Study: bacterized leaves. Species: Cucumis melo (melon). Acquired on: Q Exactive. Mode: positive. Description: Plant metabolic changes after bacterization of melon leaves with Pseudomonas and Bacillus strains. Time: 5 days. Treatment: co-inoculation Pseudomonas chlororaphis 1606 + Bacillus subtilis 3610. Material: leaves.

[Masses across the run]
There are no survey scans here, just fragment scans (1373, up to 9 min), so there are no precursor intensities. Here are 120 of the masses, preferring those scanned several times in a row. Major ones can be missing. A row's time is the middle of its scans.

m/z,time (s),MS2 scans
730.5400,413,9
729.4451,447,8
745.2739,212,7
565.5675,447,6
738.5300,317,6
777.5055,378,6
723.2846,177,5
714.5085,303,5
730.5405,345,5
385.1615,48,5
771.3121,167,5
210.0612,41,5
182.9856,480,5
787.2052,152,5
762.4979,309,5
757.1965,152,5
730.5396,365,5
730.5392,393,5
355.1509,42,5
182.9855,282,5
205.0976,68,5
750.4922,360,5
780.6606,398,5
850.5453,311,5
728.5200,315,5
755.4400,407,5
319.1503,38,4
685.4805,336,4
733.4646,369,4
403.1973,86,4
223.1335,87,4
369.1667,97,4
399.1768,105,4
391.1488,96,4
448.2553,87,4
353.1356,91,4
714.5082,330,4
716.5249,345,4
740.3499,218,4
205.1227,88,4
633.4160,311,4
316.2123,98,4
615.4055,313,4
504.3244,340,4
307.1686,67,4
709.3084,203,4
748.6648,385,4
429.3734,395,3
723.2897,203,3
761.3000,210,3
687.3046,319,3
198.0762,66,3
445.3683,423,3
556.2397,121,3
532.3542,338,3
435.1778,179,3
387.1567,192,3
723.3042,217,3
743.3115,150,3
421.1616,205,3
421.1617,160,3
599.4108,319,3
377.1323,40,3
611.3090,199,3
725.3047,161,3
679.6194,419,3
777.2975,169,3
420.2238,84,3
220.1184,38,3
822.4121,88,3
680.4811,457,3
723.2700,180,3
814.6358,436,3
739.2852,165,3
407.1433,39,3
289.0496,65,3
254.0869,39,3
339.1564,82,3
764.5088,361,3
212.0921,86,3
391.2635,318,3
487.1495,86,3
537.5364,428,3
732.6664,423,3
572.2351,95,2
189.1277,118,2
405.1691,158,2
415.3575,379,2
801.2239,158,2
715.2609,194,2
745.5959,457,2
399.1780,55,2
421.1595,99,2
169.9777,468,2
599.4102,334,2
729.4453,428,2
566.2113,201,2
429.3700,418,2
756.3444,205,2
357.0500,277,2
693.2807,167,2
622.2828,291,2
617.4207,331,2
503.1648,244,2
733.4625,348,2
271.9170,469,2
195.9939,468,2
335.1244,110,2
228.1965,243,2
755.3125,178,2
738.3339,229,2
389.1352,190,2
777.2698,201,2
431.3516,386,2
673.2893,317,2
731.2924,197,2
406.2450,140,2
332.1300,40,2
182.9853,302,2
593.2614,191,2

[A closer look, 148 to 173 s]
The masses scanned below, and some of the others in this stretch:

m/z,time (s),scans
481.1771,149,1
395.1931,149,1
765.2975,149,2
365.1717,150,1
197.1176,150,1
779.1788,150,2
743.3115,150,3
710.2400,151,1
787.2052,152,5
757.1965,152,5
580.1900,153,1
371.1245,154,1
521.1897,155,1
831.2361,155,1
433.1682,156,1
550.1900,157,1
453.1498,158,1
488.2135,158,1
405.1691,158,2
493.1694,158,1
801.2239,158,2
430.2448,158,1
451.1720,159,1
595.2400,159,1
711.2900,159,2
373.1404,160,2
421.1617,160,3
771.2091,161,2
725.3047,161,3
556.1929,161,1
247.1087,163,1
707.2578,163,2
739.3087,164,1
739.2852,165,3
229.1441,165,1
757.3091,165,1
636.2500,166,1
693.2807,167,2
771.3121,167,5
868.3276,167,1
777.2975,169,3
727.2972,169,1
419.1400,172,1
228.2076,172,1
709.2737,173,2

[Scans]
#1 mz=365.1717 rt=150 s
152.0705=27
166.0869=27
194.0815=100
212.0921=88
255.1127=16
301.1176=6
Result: Best ion formula, uncertain: C18H25N2O6+. (p = 0.84).
Assigned peaks:
- m/z 301.1176 C16H17N2O4+
- m/z 255.1127 C15H15N2O2+
- m/z 212.0921 C10H14NO4+ (C8H11NO2 lost)
- m/z 194.0815 C10H12NO3+ (C8H13NO3 lost)
- m/z 166.0869 C9H12NO2+ (C9H13NO4 lost)
- m/z 152.0705 C8H10NO2+

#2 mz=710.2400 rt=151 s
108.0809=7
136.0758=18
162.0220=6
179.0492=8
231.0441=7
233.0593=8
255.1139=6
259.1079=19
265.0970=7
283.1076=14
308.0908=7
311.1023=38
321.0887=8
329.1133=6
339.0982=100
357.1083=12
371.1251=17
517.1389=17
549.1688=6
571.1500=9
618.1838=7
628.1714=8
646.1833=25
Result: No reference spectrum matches. No confident formula. Small ions: 136.0758 C8H10NO+, 108.0809 C7H10N+. Commonly read as 136.0758 (tyrosine immonium), though other structures fit.

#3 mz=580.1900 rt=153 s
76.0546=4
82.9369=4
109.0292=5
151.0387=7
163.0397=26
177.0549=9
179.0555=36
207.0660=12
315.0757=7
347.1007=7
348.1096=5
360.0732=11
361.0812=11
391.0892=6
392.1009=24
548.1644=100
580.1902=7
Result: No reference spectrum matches. No confident formula. Precursor loses CH4O to 548.1644. Small ions: 109.0292 C6H5O2+.

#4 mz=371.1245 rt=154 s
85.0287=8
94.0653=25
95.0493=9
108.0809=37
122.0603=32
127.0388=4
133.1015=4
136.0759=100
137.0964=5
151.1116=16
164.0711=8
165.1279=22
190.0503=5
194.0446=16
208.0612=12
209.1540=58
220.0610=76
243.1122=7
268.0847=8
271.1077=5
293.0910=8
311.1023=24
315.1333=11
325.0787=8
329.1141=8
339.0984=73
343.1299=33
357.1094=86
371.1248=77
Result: Best ion formula, uncertain: C19H19N2O6+. (p = 0.61).
Assigned peaks:
- m/z 371.1248 C19H19N2O6+ (precursor)
- m/z 357.1094 C18H17N2O6+ (CH2 lost)
- m/z 343.1299 C18H19N2O5+ (CO lost)
- m/z 339.0984 C18H15N2O5+ (CH4O lost)
- m/z 329.1141 C17H17N2O5+ (C2H2O lost)
- m/z 315.1333 C17H19N2O4+ (C2O2 lost)
- m/z 311.1023 C17H15N2O4+ (C2H4O2 lost)
- m/z 271.1077 C15H15N2O3+ (C4H4O3 lost)
- m/z 243.1122 C14H15N2O2+ (C5H4O4 lost)
- m/z 220.0610 C11H10NO4+ (C8H9NO2 lost)
- m/z 208.0612 C10H10NO4+ (C9H9NO2 lost)
- m/z 194.0446 C9H8NO4+ (C10H11NO2 lost)
- m/z 190.0503 C10H8NO3+ (C9H11NO3 lost)
- m/z 164.0711 C9H10NO2+
- m/z 137.0964 C9H13O+
- m/z 136.0759 C8H10NO+
- m/z 133.1015 C10H13+
- m/z 127.0388 C6H7O3+
- m/z 122.0603 C7H8NO+
- m/z 108.0809 C7H10N+
- m/z 95.0493 C6H7O+
- m/z 94.0653 C6H8N+
- m/z 85.0287 C4H5O2+

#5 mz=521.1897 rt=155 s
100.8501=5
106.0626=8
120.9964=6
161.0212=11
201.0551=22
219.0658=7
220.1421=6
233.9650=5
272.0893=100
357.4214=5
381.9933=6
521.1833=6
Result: Composition C26H30N2NaO8+; not identified further. This scan alone may not settle the call. (p = 0.92).
Assigned peaks:
- m/z 272.0893 C13H15NNaO4+
- m/z 219.0658 C12H11O4+
- m/z 201.0551 C12H9O3+
- m/z 161.0212 C7H6NaO3+
- m/z 106.0626 C5H9NNa+

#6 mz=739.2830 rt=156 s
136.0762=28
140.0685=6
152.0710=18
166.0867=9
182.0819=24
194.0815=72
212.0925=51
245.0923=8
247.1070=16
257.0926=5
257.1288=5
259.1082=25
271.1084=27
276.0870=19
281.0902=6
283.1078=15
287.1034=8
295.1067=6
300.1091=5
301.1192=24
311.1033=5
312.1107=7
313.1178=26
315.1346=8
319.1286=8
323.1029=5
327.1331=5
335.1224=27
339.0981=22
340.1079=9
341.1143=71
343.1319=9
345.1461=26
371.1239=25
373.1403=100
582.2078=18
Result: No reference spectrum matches. No confident formula. Small ions: 152.0710 C8H10NO2+, 136.0762 C8H10NO+. Commonly read as 136.0762 (tyrosine immonium), though other structures fit.

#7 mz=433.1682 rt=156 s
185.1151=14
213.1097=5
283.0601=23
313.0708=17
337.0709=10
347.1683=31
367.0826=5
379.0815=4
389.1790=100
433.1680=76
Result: Best ion formula, uncertain: C17H30NaO11+. (p = 0.61).
Assigned peaks:
- m/z 433.1680 C17H30NaO11+ (precursor)
- m/z 389.1790 C16H30NaO9+ (CO2 lost)
- m/z 347.1683 C14H28NaO8+ (C3H2O3 lost)
- m/z 213.1097 C9H18NaO4+
- m/z 185.1151 C8H18NaO3+

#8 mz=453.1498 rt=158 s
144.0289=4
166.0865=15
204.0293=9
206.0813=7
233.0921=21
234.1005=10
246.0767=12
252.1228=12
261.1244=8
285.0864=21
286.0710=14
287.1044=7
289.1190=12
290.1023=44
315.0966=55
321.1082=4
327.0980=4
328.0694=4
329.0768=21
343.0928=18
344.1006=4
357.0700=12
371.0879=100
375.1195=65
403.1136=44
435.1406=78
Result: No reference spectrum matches. Ranked ion formulas (unconfirmed): C20H25N2O10+, score 0.33.

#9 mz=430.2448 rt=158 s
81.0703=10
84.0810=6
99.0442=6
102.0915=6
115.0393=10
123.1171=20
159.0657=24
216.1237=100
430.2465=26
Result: [M+H]+ of C21H35NO8, probably COC(=O)CCC(=O)OCCN1C(C)(C)CC(OC(=O)CCC(=O)OC)CC1(C)C. (p = 0.77). Class: Carboxylic acids and derivatives.
Assigned peaks:
- m/z 430.2465 C21H36NO8+ (precursor)
- m/z 216.1237 C10H18NO4+
- m/z 159.0657 C7H11O4+ (piece *CCOC(=O)CCC(=O)OC)
- m/z 123.1171 C9H15+
- m/z 115.0393 C5H7O3+ (piece *C(=O)CCC(=O)OC)
- m/z 102.0915 C5H12NO+
- m/z 99.0442 C5H7O2+
- m/z 84.0810 C5H10N+ tetrahydropyridinium (piperidine type)
- m/z 81.0703 C6H9+
Ranked candidates for C21H35NO8 [M+H]+:
- COC(=O)CCC(=O)OCCN1C(C)(C)CC(OC(=O)CCC(=O)OC)CC1(C)C: 0.77
- other: 0.23

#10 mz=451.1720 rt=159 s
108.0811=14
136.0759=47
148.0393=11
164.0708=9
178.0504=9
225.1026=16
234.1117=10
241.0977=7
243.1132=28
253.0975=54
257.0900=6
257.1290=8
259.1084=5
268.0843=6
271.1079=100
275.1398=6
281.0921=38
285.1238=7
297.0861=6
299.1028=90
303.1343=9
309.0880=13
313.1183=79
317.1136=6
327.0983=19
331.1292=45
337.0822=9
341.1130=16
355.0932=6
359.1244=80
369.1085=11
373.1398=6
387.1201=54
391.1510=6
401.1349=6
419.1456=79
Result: Ion C21H27N2O9+, likely [M+H]+ of C21H26N2O9; structure open. (p = 0.85).
Assigned peaks:
- m/z 419.1456 C20H23N2O8+ (CH4O lost)
- m/z 401.1349 C20H21N2O7+
- m/z 391.1510 C19H23N2O7+ (C2H4O2 lost)
- m/z 387.1201 C19H19N2O7+
- m/z 373.1398 C19H21N2O6+ (C2H6O3 lost)
- m/z 369.1085 C19H17N2O6+
- m/z 359.1244 C18H19N2O6+ (C3H8O3 lost)
- m/z 355.0932 C18H15N2O6+
- m/z 341.1130 C18H17N2O5+
- m/z 337.0822 C18H13N2O5+
- m/z 331.1292 C17H19N2O5+ (C4H8O4 lost)
- m/z 317.1136 C16H17N2O5+ (C5H10O4 lost)
- m/z 313.1183 C17H17N2O4+ (C4H10O5 lost)
- m/z 303.1343 C16H19N2O4+ (C5H8O5 lost)
- m/z 299.1028 C16H15N2O4+ (C5H12O5 lost)
- m/z 285.1238 C16H17N2O3+ (C5H10O6 lost)
- m/z 275.1398 C15H19N2O3+ (C6H8O6 lost)
- m/z 271.1079 C15H15N2O3+ (C6H12O6 lost)
- m/z 259.1084 C14H15N2O3+ (C7H12O6 lost)
- m/z 257.1290 C15H17N2O2+ (C6H10O7 lost)
- m/z 253.0975 C15H13N2O2+ (C6H14O7 lost)
- m/z 243.1132 C14H15N2O2+
- m/z 241.0977 C14H13N2O2+
- m/z 225.1026 C14H13N2O+
- m/z 178.0504 C9H8NO3+
- m/z 164.0708 C9H10NO2+
- m/z 148.0393 C8H6NO2+
- m/z 136.0759 C8H10NO+
- m/z 108.0811 C7H10N+

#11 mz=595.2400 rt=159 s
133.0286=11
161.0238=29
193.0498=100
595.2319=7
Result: Best ion formula, uncertain: C29H39O13+. (p = 0.77).
Assigned peaks:
- m/z 193.0498 C10H9O4+
- m/z 161.0238 C9H5O3+
- m/z 133.0286 C8H5O2+

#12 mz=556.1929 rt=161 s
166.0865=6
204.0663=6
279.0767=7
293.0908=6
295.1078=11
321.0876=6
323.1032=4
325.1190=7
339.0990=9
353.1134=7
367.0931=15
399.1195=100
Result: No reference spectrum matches. Ranked ion formulas (unconfirmed): C27H30N3O10+, score 0.10.

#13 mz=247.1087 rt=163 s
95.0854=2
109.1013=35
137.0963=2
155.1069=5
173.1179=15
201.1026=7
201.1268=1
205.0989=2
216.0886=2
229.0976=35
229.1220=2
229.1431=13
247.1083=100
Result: Ion C13H15N2O3+, likely [M+H]+ of C13H14N2O3; structure open.

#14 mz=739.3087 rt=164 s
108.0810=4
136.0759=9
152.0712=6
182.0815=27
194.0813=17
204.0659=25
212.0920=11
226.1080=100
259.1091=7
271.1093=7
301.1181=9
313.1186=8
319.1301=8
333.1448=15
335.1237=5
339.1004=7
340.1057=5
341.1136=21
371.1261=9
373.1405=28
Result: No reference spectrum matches. No confident formula. Small ions: 152.0712 C8H10NO2+, 136.0759 C8H10NO+.

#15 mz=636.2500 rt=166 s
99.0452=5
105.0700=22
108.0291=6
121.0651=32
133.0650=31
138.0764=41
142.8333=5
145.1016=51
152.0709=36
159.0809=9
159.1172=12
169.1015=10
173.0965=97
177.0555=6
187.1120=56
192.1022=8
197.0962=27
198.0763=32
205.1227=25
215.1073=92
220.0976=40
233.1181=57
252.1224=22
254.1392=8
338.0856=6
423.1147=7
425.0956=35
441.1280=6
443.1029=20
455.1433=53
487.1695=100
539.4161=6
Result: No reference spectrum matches. Ranked ion formulas (unconfirmed): C27H42NO16+, score 0.77. The first would be C27H38O16 as [M+NH4]+. Under C27H42NO16+: assigned product ions: 443.1029 C15H23O15+, 423.1147 C16H23O13+, 254.1392 C13H20NO4+, 252.1224 C13H18NO4+, 233.1181 C14H17O3+, 220.0976 C12H14NO3+, 215.1073 C14H15O2+, 205.1227 C13H17O2+, 198.0763 C9H12NO4+, 197.0962 C14H13O+, 192.1022 C11H14NO2+, 187.1120 C13H15O+, 177.0555 C10H9O3+, 173.0965 C12H13O+, 169.1015 C13H13+, 159.1172 C12H15+, 159.0809 C11H11O+, 152.0709 C8H10NO2+, 145.1016 C11H13+, 133.0650 C9H9O+, 121.0651 C8H9O+, 105.0700 C8H9+, 99.0452 C5H7O2+.

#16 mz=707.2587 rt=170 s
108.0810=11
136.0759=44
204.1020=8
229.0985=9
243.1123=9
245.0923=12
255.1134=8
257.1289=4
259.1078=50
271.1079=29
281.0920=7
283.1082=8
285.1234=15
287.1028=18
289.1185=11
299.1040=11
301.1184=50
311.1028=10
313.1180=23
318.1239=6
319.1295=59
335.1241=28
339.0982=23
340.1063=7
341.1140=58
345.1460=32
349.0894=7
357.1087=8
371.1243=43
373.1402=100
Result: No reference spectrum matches. No confident formula. Small ions: 136.0759 C8H10NO+, 108.0810 C7H10N+. Commonly read as 136.0759 (tyrosine immonium), though other structures fit.

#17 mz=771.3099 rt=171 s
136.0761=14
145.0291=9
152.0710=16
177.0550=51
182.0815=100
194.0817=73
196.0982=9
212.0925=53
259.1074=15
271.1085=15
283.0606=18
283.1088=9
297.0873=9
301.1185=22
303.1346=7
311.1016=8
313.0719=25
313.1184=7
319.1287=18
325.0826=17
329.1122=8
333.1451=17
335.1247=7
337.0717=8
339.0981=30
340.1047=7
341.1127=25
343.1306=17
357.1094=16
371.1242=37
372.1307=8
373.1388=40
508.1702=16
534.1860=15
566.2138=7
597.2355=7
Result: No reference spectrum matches. No confident formula. Small ions: 152.0710 C8H10NO2+, 136.0761 C8H10NO+.

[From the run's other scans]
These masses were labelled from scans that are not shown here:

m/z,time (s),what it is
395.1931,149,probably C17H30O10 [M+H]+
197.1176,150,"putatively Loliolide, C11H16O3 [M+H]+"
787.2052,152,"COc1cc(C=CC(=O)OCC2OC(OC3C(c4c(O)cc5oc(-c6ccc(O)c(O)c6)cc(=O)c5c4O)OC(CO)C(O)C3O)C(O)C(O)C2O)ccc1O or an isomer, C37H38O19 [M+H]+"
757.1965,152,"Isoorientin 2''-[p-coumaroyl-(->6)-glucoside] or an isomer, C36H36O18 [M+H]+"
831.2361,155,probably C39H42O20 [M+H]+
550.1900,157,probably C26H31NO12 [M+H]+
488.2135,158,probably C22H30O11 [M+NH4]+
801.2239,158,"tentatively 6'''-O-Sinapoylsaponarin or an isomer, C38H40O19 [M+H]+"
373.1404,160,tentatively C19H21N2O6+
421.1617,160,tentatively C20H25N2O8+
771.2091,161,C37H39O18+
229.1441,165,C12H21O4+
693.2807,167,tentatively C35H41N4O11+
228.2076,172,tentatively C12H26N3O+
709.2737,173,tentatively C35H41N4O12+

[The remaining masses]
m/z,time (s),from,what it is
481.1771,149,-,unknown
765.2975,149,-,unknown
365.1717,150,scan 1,tentatively C18H25N2O6+
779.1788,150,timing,probably [M+Na]+ of the molecule that gives 757.1965 (C36H36O18)
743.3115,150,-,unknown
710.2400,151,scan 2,unknown
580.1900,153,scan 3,unknown
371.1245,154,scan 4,tentatively C19H19N2O6+
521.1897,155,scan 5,probably C26H30N2NaO8+
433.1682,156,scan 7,tentatively C17H30NaO11+
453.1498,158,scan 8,unknown
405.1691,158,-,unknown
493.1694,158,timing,probably [M+Na]+ of the molecule that gives 488.2135 (C22H30O11)
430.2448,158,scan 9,"likely COC(=O)CCC(=O)OCCN1C(C)(C)CC(OC(=O)CCC(=O)OC)CC1(C)C, C21H35NO8 [M+H]+, usually a lab contaminant"
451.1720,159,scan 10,probably C21H26N2O9 [M+H]+
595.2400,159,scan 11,tentatively C29H39O13+
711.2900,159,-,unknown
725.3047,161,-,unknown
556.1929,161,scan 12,unknown
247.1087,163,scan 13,probably C13H14N2O3 [M+H]+
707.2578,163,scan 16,unknown
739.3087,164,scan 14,unknown
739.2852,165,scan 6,unknown
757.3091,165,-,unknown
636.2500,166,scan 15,unknown
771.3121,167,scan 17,unknown
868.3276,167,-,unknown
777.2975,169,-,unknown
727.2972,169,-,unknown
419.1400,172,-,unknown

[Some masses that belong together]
- At 152 s, 2 masses probably come from one molecule, Isoorientin 2''-[p-coumaroyl-(->6)-glucoside] or an isomer (C36H36O18): 757.1965 [M+H]+ and 779.1788 [M+Na]+.
- At 158 s, 2 masses probably come from one molecule, C22H30O11: 488.2135 [M+NH4]+ and 493.1694 [M+Na]+.